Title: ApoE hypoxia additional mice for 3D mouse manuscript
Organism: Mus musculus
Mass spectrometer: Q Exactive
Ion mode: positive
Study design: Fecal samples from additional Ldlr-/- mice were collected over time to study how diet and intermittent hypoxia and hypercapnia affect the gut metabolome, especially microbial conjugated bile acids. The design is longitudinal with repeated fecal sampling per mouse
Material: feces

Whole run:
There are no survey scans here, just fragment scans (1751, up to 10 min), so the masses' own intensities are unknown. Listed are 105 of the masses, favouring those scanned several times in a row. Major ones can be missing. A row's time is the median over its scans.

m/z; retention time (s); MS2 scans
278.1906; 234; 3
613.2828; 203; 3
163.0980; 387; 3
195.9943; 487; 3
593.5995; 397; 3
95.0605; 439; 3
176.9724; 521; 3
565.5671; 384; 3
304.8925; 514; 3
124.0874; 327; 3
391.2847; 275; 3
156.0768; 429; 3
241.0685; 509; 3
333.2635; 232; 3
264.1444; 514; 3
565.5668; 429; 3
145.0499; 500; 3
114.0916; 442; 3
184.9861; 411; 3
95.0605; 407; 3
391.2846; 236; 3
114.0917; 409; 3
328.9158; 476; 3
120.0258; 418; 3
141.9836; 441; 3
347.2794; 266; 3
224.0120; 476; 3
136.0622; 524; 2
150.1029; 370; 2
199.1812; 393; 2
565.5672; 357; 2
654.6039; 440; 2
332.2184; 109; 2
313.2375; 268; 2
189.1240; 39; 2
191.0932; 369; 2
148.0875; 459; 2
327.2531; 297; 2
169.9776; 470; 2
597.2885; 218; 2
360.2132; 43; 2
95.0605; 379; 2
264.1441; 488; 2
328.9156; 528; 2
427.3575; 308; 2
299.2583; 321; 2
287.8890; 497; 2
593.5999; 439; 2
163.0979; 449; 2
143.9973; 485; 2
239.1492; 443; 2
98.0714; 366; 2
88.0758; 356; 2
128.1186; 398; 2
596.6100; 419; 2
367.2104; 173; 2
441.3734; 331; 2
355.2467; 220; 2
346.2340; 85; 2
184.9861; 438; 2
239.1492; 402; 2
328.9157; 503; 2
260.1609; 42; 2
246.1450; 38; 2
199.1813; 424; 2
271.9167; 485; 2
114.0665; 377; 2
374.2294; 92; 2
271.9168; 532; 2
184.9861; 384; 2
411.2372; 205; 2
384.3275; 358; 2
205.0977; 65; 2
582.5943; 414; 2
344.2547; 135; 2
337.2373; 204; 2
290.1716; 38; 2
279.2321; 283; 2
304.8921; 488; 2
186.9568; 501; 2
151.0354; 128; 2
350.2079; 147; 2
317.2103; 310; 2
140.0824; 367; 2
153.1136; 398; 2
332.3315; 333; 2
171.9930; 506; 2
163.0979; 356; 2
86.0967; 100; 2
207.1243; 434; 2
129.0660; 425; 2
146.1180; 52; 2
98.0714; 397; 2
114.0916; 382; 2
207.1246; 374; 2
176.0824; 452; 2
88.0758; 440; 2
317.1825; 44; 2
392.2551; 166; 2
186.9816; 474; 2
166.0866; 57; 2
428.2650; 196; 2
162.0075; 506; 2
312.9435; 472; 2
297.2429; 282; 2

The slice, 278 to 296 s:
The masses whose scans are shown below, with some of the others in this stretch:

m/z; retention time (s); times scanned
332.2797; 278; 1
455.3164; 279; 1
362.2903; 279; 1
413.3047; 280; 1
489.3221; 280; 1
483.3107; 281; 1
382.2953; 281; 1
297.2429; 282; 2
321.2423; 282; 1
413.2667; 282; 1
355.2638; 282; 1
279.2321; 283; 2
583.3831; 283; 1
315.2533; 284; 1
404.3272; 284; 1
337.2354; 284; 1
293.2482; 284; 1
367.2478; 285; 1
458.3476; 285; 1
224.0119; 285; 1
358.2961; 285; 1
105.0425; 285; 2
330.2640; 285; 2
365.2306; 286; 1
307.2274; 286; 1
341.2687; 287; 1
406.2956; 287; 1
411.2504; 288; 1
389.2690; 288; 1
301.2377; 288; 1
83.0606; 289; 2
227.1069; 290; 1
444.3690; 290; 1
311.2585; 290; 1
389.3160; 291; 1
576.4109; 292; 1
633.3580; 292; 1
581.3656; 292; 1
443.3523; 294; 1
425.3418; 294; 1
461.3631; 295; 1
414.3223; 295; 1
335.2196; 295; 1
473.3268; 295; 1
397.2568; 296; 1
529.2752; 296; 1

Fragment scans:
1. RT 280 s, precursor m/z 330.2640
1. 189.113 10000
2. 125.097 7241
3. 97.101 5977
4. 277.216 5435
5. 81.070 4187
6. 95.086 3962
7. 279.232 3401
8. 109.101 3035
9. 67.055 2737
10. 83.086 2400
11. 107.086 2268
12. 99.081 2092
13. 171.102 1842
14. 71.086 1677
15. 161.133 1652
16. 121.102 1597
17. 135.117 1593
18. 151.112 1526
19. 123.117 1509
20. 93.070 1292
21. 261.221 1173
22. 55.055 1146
Ion formula C18H36NO4+; adduct and structure open. Class: Fatty Acyls.
Assigned peaks: 55.055 = C4H7+ | 67.055 = C5H7+ | 71.086 = C5H11+ | 81.070 = C6H9+ | 83.086 = C6H11+ | 93.070 = C7H9+ | 95.086 = C7H11+ | 97.101 = C7H13+ | 99.081 = C6H11O+ | 107.086 = C8H11+ | 109.101 = C8H13+ | 121.102 = C9H13+ | 123.117 = C9H15+ | 125.097 = C8H13O+ | 135.117 = C10H15+ | 151.112 = C10H15O+ | 161.133 = C12H17+ | 171.102 = C9H15O3+ | 189.113 = C9H17O4+ | 277.216 = C18H29O2+ (loss of 2 H2O + NH3)

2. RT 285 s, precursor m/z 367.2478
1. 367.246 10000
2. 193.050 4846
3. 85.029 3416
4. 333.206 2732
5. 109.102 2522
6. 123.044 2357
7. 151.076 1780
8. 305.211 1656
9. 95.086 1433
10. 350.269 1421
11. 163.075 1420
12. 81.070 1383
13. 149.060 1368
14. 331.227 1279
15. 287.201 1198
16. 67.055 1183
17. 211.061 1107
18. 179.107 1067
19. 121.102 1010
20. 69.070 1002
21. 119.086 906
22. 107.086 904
Losses from the precursor: 2 H2O to 331.227. Candidate ion formulas, none certain: C21H35O5+, score 0.83. Under C21H35O5+: assigned ions: 333.206 C20H29O4+, 331.227 C21H31O3+, 305.211 C19H29O3+, 287.201 C19H27O2+, 211.061 C10H11O5+, 193.050 C10H9O4+, 179.107 C11H15O2+, 163.075 C10H11O2+, 151.076 C9H11O2+, 149.060 C9H9O2+, 123.044 C7H7O2+, 121.102 C9H13+, 119.086 C9H11+, 109.102 C8H13+, 107.086 C8H11+, 95.086 C7H11+, 85.029 C4H5O2+, 81.070 C6H9+, 69.070 C5H9+, 67.055 C5H7+. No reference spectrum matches. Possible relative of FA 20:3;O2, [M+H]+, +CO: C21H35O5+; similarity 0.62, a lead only.

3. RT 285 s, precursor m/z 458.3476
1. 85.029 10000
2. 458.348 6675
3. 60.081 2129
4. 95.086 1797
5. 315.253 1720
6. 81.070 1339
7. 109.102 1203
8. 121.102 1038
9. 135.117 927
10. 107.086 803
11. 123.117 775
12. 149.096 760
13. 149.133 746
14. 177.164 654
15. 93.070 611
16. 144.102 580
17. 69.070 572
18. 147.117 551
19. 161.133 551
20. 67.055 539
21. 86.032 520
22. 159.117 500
CAR 18:1;O2, C25H47NO6, [M+H]+; acylcarnitine by its class-specific fragments.
Assigned peaks: 60.081 = C3H10N+ | 67.055 = C5H7+ | 69.070 = C5H9+ | 81.070 = C6H9+ | 85.029 = C4H5O2+ | 93.070 = C7H9+ | 95.086 = C7H11+ | 107.086 = C8H11+ | 109.102 = C8H13+ | 121.102 = C9H13+ | 123.117 = C9H15+ | 135.117 = C10H15+ | 144.102 = C7H14NO2+ | 147.117 = C11H15+ | 149.096 = C10H13O+ | 149.133 = C11H17+ | 159.117 = C12H15+ | 161.133 = C12H17+ | 177.164 = C13H21+ | 315.253 = C18H35O4+ | 458.348 = C25H48NO6+ precursor

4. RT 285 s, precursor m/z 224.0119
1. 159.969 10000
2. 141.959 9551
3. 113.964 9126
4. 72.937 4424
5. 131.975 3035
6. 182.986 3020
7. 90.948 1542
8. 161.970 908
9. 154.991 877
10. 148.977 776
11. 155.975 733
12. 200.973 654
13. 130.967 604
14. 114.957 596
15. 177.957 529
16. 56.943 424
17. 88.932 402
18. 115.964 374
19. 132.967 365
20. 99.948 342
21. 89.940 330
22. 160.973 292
Likely inorganic or metal-containing ion.

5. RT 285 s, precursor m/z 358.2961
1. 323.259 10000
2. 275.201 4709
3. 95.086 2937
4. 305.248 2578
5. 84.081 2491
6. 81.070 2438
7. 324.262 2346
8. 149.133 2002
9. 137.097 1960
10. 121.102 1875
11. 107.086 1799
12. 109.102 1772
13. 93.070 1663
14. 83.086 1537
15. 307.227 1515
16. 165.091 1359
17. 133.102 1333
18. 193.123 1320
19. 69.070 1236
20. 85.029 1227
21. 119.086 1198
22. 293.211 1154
Ion formula probably C20H40NO4+.
Assigned peaks: 69.070 = C5H9+ | 81.070 = C6H9+ | 83.086 = C6H11+ | 85.029 = C4H5O2+ | 93.070 = C7H9+ | 95.086 = C7H11+ | 107.086 = C8H11+ | 109.102 = C8H13+ | 119.086 = C9H11+ | 121.102 = C9H13+ | 133.102 = C10H13+ | 137.097 = C9H13O+ | 149.133 = C11H17+ | 165.091 = C10H13O2+ | 193.123 = C12H17O2+ | 305.248 = C20H33O2+ (loss of 2 H2O + NH3) | 323.259 = C20H35O3+ (loss of H2O + NH3)

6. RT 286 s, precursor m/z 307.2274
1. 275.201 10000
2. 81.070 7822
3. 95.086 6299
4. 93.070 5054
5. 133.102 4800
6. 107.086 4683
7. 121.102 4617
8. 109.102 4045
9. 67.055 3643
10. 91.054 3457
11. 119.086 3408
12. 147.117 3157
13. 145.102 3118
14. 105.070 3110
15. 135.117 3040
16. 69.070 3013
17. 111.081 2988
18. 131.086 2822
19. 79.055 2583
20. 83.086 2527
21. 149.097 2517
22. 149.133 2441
Ion formula C19H31O3+; adduct and structure open.
Assigned peaks: 67.055 = C5H7+ | 69.070 = C5H9+ | 79.055 = C6H7+ | 81.070 = C6H9+ | 83.086 = C6H11+ | 91.054 = C7H7+ | 93.070 = C7H9+ | 95.086 = C7H11+ | 105.070 = C8H9+ | 107.086 = C8H11+ | 109.102 = C8H13+ | 111.081 = C7H11O+ | 119.086 = C9H11+ | 121.102 = C9H13+ | 131.086 = C10H11+ | 133.102 = C10H13+ | 135.117 = C10H15+ | 145.102 = C11H13+ | 147.117 = C11H15+ | 149.097 = C10H13O+ | 149.133 = C11H17+ | 275.201 = C18H27O2+ (loss of CH4O)

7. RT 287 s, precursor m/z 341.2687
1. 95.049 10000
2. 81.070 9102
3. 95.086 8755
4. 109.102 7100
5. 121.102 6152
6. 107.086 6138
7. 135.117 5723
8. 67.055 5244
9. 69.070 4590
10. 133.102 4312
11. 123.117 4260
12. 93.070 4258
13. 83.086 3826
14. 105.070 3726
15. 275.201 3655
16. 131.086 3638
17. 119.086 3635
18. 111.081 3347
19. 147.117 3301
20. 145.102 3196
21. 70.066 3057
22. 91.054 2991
By mass alone: 135.117 C10H15+, 133.102 C10H13+, 131.086 C10H11+, 123.117 C9H15+, 121.102 C9H13+, 119.086 C9H11+, 111.081 C7H11O+, 109.102 C8H13+, 107.086 C8H11+, 105.070 C8H9+, 95.086 C7H11+, 95.049 C6H7O+, 93.070 C7H9+, 91.054 C7H7+, 83.086 C6H11+, 81.070 C6H9+, 70.066 C4H8N+, 69.070 C5H9+, 67.055 C5H7+. No confident formula. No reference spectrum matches.

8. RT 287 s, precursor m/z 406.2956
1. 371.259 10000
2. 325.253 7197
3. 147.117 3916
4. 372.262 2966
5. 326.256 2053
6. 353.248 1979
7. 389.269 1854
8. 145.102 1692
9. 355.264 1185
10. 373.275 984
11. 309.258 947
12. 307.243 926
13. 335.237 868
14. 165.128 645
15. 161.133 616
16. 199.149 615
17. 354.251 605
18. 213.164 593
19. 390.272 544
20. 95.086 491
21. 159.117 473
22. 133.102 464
Ion formula C24H40NO4+; adduct and structure open. Class: Steroids and steroid derivatives.
Assigned peaks: 95.086 = C7H11+ | 133.102 = C10H13+ | 145.102 = C11H13+ | 147.117 = C11H15+ | 159.117 = C12H15+ | 161.133 = C12H17+ | 165.128 = C11H17O+ | 199.149 = C15H19+ | 213.164 = C16H21+ | 307.243 = C23H31+ | 309.258 = C23H33+ | 325.253 = C23H33O+ | 335.237 = C24H31O+ | 353.248 = C24H33O2+ (loss of 2 H2O + NH3) | 371.259 = C24H35O3+ (loss of H2O + NH3) | 389.269 = C24H37O4+ (loss of NH3)

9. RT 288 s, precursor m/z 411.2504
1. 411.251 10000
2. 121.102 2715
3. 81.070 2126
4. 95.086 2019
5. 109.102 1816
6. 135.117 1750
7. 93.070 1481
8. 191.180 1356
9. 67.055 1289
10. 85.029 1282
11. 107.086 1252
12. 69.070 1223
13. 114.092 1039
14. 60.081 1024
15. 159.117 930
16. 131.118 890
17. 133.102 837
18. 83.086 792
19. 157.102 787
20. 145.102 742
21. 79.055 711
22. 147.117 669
By mass alone: 159.117 C12H15+, 157.102 C12H13+, 147.117 C11H15+, 145.102 C11H13+, 135.117 C10H15+, 133.102 C10H13+, 131.118 C6H15N2O+, 121.102 C9H13+, 114.092 C6H12NO+, 109.102 C8H13+, 107.086 C8H11+, 95.086 C7H11+, 93.070 C7H9+, 85.029 C4H5O2+, 83.086 C6H11+, 81.070 C6H9+, 79.055 C6H7+, 69.070 C5H9+, 67.055 C5H7+, 60.081 C3H10N+. Candidate ion formulas, none certain: C21H35N2O6+, score 0.17. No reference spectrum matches.

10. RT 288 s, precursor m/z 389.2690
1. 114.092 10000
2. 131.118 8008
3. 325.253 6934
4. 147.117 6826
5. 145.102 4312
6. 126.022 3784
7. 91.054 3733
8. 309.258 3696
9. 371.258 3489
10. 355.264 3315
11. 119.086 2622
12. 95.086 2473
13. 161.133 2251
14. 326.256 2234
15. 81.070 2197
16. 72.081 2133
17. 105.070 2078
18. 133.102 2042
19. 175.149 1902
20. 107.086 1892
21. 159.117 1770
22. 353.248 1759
Ion C24H37O4+, likely [M+H]+ of C24H36O4; structure open. Class: Steroids and steroid derivatives.
Structure candidates for C24H36O4 [M+H]+, most likely first: 3,12-Diketocholanic acid, CC(CCC(=O)O)C1CCC2C3CCC4CC(=O)CCC4(C)C3CC(=O)C12C (43%) | 3,6-Diketocholanic acid, CC(CCC(=O)O)C1CCC2C3CC(=O)C4CC(=O)CCC4(C)C3CCC12C (3%) | 3beta-Hydroxy-19-oxochol-5-en-24-oic Acid, CC(CCC(=O)O)C1CCC2C3CC=C4CC(O)CCC4(C=O)C3CCC12C (3%) | other (51%)
Assigned peaks: 81.070 = C6H9+ | 91.054 = C7H7+ | 95.086 = C7H11+ | 105.070 = C8H9+ | 107.086 = C8H11+ | 119.086 = C9H11+ | 133.102 = C10H13+ | 145.102 = C11H13+ | 147.117 = C11H15+ | 159.117 = C12H15+ | 161.133 = C12H17+ | 175.149 = C13H19+ | 309.258 = C23H33+ (loss of CH4O4) | 325.253 = C23H33O+ (loss of CH2O2 + H2O) | 353.248 = C24H33O2+ (loss of 2 H2O) | 371.258 = C24H35O3+ (loss of H2O)

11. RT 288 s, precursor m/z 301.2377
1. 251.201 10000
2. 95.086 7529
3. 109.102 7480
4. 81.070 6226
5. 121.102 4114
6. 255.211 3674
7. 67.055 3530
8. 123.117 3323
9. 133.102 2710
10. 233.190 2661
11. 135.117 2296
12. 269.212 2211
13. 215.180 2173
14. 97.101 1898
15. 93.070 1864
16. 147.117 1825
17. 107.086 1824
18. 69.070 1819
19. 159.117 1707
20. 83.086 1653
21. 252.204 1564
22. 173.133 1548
Ion C17H33O4+, likely [M+H]+ of C17H32O4; structure open. Class: Fatty Acyls.
Structure candidates for C17H32O4 [M+H]+, most likely first: methyl 16-hydroxy-9-oxohexadecanoate, COC(=O)CCCCCCCC(=O)CCCCCCCO (49%) | methyl 16-hydroxy-8-oxohexadecanoate, COC(=O)CCCCCCC(=O)CCCCCCCCO (5%) | other (46%)
Assigned peaks: 67.055 = C5H7+ | 69.070 = C5H9+ | 81.070 = C6H9+ | 83.086 = C6H11+ | 93.070 = C7H9+ | 95.086 = C7H11+ | 97.101 = C7H13+ | 107.086 = C8H11+ | 109.102 = C8H13+ | 121.102 = C9H13+ | 123.117 = C9H15+ | 133.102 = C10H13+ | 135.117 = C10H15+ | 147.117 = C11H15+ | 159.117 = C12H15+ | 215.180 = C16H23+ | 233.190 = C16H25O+ | 251.201 = C16H27O2+ | 269.212 = C16H29O3+ (loss of CH4O)

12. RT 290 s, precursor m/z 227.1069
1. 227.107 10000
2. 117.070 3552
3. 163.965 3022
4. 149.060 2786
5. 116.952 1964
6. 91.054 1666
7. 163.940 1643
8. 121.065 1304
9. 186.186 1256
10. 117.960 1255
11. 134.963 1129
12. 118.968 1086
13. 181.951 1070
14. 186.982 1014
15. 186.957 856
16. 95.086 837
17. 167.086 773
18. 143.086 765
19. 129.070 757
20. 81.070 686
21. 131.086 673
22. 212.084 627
[M+H]+ of C15H14O2; best candidate, uncertain: Pinosylvin methyl ether, COc1cc(O)cc(C=Cc2ccccc2)c1.

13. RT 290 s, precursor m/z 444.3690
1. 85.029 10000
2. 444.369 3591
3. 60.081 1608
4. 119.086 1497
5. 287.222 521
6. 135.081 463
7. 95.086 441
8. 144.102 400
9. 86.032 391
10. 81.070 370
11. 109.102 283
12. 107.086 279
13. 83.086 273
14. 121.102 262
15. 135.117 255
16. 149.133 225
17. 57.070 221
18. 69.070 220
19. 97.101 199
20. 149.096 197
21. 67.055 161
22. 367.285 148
Level 3: CAR 18:0;O | C25H49NO5 | [M+H]+.
Assigned peaks: 60.081 = C3H10N+ | 85.029 = C4H5O2+ | 95.086 = C7H11+ | 119.086 = C9H11+ | 135.081 = C9H11O+ | 287.222 = C16H31O4+ | 444.369 = C25H50NO5+ precursor

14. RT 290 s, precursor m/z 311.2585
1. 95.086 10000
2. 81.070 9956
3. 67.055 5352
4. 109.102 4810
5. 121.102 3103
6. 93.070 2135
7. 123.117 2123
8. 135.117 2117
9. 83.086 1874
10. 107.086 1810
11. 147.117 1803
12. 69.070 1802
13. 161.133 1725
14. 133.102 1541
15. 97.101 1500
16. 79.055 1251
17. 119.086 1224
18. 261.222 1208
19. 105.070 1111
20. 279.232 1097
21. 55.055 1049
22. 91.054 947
Ion formula C19H35O3+; adduct and structure open. Class: Fatty Acyls.
Assigned peaks: 55.055 = C4H7+ | 67.055 = C5H7+ | 69.070 = C5H9+ | 79.055 = C6H7+ | 81.070 = C6H9+ | 83.086 = C6H11+ | 91.054 = C7H7+ | 93.070 = C7H9+ | 95.086 = C7H11+ | 97.101 = C7H13+ | 105.070 = C8H9+ | 107.086 = C8H11+ | 109.102 = C8H13+ | 119.086 = C9H11+ | 121.102 = C9H13+ | 123.117 = C9H15+ | 133.102 = C10H13+ | 135.117 = C10H15+ | 147.117 = C11H15+ | 161.133 = C12H17+ | 261.222 = C18H29O+ | 279.232 = C18H31O2+ (loss of CH4O)

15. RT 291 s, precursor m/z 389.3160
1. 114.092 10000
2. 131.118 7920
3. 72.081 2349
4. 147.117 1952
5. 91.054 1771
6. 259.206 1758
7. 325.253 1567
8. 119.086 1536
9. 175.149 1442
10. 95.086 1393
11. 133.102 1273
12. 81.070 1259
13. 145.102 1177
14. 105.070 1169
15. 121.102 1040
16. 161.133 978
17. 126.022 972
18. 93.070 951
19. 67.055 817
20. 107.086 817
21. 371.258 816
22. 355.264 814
Candidate ion formulas, none certain: C24H41N2O2+, score 0.52. If right, neutral C24H40N2O2, [M+H]+. Under C24H41N2O2+: fragment formulas: 325.253 C23H33O+, 259.206 C18H27O+, 175.149 C13H19+, 161.133 C12H17+, 147.117 C11H15+, 145.102 C11H13+, 133.102 C10H13+, 131.118 C6H15N2O+, 121.102 C9H13+, 119.086 C9H11+, 114.092 C6H12NO+, 107.086 C8H11+, 105.070 C8H9+, 95.086 C7H11+, 93.070 C7H9+, 91.054 C7H7+, 81.070 C6H9+, 72.081 C4H10N+, 67.055 C5H7+. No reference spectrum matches.

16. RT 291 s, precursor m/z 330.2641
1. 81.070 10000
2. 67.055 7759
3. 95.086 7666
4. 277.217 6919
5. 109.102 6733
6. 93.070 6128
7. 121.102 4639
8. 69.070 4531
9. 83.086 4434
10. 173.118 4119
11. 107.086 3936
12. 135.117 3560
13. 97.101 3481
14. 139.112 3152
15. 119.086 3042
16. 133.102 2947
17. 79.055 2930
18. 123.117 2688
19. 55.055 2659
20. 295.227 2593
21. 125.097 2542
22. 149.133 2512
Ion formula C18H36NO4+; adduct and structure open.
Assigned peaks: 55.055 = C4H7+ | 67.055 = C5H7+ | 69.070 = C5H9+ | 79.055 = C6H7+ | 81.070 = C6H9+ | 83.086 = C6H11+ | 93.070 = C7H9+ | 95.086 = C7H11+ | 97.101 = C7H13+ | 107.086 = C8H11+ | 109.102 = C8H13+ | 119.086 = C9H11+ | 121.102 = C9H13+ | 123.117 = C9H15+ | 125.097 = C8H13O+ | 133.102 = C10H13+ | 135.117 = C10H15+ | 139.112 = C9H15O+ | 149.133 = C11H17+ | 173.118 = C9H17O3+ | 277.217 = C18H29O2+ (loss of 2 H2O + NH3) | 295.227 = C18H31O3+ (loss of H2O + NH3)

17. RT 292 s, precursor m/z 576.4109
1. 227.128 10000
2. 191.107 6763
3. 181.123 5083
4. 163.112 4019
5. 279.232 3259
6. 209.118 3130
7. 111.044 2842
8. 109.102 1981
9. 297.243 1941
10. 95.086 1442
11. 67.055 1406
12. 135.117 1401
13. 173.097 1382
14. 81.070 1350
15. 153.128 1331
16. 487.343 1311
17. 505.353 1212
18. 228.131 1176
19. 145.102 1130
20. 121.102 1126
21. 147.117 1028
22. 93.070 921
Ion C30H58NO9+, likely [M+NH4]+ of C30H54O9; structure open.
Assigned peaks: 67.055 = C5H7+ | 81.070 = C6H9+ | 93.070 = C7H9+ | 95.086 = C7H11+ | 109.102 = C8H13+ | 111.044 = C6H7O2+ | 121.102 = C9H13+ | 135.117 = C10H15+ | 145.102 = C11H13+ | 147.117 = C11H15+ | 153.128 = C10H17O+ | 163.112 = C11H15O+ | 173.097 = C12H13O+ | 181.123 = C11H17O2+ | 191.107 = C12H15O2+ | 209.118 = C12H17O3+ | 227.128 = C12H19O4+ | 279.232 = C18H31O2+ | 297.243 = C18H33O3+ | 487.343 = C30H47O5+ | 505.353 = C30H49O6+

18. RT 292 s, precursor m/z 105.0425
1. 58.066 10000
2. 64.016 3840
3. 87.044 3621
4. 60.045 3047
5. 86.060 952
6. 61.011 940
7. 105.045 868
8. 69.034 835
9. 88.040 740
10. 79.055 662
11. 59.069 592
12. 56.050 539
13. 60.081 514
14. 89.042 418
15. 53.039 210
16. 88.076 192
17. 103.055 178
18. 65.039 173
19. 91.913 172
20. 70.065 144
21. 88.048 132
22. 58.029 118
Ion formula C4H6N2Na+; adduct and structure open. This ion alone may not settle the call. Much of the strong signal is not assigned to this ion.

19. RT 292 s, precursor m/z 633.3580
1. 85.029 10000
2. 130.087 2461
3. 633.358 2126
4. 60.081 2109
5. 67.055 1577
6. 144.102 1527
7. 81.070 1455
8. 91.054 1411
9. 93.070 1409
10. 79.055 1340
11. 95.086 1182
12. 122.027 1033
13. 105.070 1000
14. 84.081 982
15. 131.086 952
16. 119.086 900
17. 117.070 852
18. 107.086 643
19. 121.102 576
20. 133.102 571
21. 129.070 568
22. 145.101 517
By mass alone: 145.101 C11H13+, 144.102 C7H14NO2+, 133.102 C10H13+, 131.086 C10H11+, 130.087 C6H12NO2+, 129.070 C10H9+, 121.102 C9H13+, 119.086 C9H11+, 117.070 C9H9+, 107.086 C8H11+, 105.070 C8H9+, 95.086 C7H11+, 93.070 C7H9+, 91.054 C7H7+, 85.029 C4H5O2+, 84.081 C5H10N+, 81.070 C6H9+, 79.055 C6H7+, 67.055 C5H7+, 60.081 C3H10N+. Candidate ion formulas, none certain: C34H53N2O7S+, score 0.37. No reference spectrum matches.

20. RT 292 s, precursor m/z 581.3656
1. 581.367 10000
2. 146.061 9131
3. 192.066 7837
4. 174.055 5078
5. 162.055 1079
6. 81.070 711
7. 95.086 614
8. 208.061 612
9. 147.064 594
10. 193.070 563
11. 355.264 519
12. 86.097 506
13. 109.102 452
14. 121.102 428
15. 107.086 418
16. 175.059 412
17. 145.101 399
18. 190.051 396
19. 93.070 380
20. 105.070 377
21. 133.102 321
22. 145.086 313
Elutes with scan 17, and the two masses fit one molecule, C30H54O9, as [M+NH4]+ there and [M+Na]+ here. That would make the ion C30H54NaO9+.

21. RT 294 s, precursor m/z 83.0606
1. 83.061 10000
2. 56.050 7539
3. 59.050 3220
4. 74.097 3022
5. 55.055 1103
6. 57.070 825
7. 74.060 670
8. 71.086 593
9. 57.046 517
[M+H]+ of C4H6N2; best candidate, uncertain: Fomepizole, Cc1cn[nH]c1.

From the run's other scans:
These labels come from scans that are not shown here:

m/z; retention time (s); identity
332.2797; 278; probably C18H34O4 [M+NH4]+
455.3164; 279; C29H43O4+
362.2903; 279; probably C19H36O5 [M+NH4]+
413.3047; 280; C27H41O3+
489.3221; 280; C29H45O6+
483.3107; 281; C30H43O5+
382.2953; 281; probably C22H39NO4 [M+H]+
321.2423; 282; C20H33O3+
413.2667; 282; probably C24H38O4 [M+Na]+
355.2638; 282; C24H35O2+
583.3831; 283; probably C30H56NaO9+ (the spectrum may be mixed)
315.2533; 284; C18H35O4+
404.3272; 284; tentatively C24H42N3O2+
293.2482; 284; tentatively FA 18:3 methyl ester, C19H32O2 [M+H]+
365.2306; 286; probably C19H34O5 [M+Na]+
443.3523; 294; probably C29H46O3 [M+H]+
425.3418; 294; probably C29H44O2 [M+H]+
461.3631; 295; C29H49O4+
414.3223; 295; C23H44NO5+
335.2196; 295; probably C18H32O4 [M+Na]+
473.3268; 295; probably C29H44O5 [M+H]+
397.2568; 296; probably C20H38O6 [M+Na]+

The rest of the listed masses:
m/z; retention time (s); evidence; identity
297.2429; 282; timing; probably [M+H-H2O]+ of the molecule that gives 332.2797 (C18H34O4)
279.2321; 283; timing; probably [M+H-2H2O]+ of the molecule that gives 332.2797 (C18H34O4)
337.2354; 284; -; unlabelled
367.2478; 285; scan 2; unlabelled
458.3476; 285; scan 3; CAR 18:1;O2, C25H47NO6 [M+H]+
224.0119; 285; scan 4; probably an inorganic or metal-containing ion
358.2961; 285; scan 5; tentatively C20H40NO4+
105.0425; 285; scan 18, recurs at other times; probably C4H6N2Na+ (the spectrum may be mixed) (perhaps background, or a peak's tail)
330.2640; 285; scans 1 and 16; C18H36NO4+
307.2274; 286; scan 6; C19H31O3+
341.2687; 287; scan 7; unlabelled
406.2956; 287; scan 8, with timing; probably [M+NH4]+ of the molecule that gives 389.2690 (C24H36O4)
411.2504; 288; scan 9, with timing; probably [M+Na]+ of the molecule that gives 389.2690 (C24H36O4)
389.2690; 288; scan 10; probably C24H36O4 [M+H]+
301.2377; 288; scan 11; probably C17H32O4 [M+H]+
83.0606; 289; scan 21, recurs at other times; tentatively Fomepizole, C4H6N2 [M+H]+ (perhaps background, or a peak's tail)
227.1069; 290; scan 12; tentatively Pinosylvin methyl ether, C15H14O2 [M+H]+
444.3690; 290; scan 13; CAR 18:0;O, C25H49NO5 [M+H]+
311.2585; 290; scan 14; C19H35O3+
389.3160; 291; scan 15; unlabelled
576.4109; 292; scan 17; probably C30H54O9 [M+NH4]+
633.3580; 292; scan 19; unlabelled
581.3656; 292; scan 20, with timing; probably [M+Na]+ of the molecule that gives 576.4109 (C30H54O9)
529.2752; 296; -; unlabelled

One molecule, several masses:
- At 278 s, 3 masses probably come from one molecule, C18H34O4: 332.2797 [M+NH4]+, 297.2429 [M+H-H2O]+ and 279.2321 [M+H-2H2O]+.
- At 288 s, 3 masses probably come from one molecule, C24H36O4: 389.2690 [M+H]+, 411.2504 [M+Na]+ and 406.2956 [M+NH4]+.
- At 292 s, 2 masses probably come from one molecule, C30H54O9: 576.4109 [M+NH4]+ and 581.3656 [M+Na]+.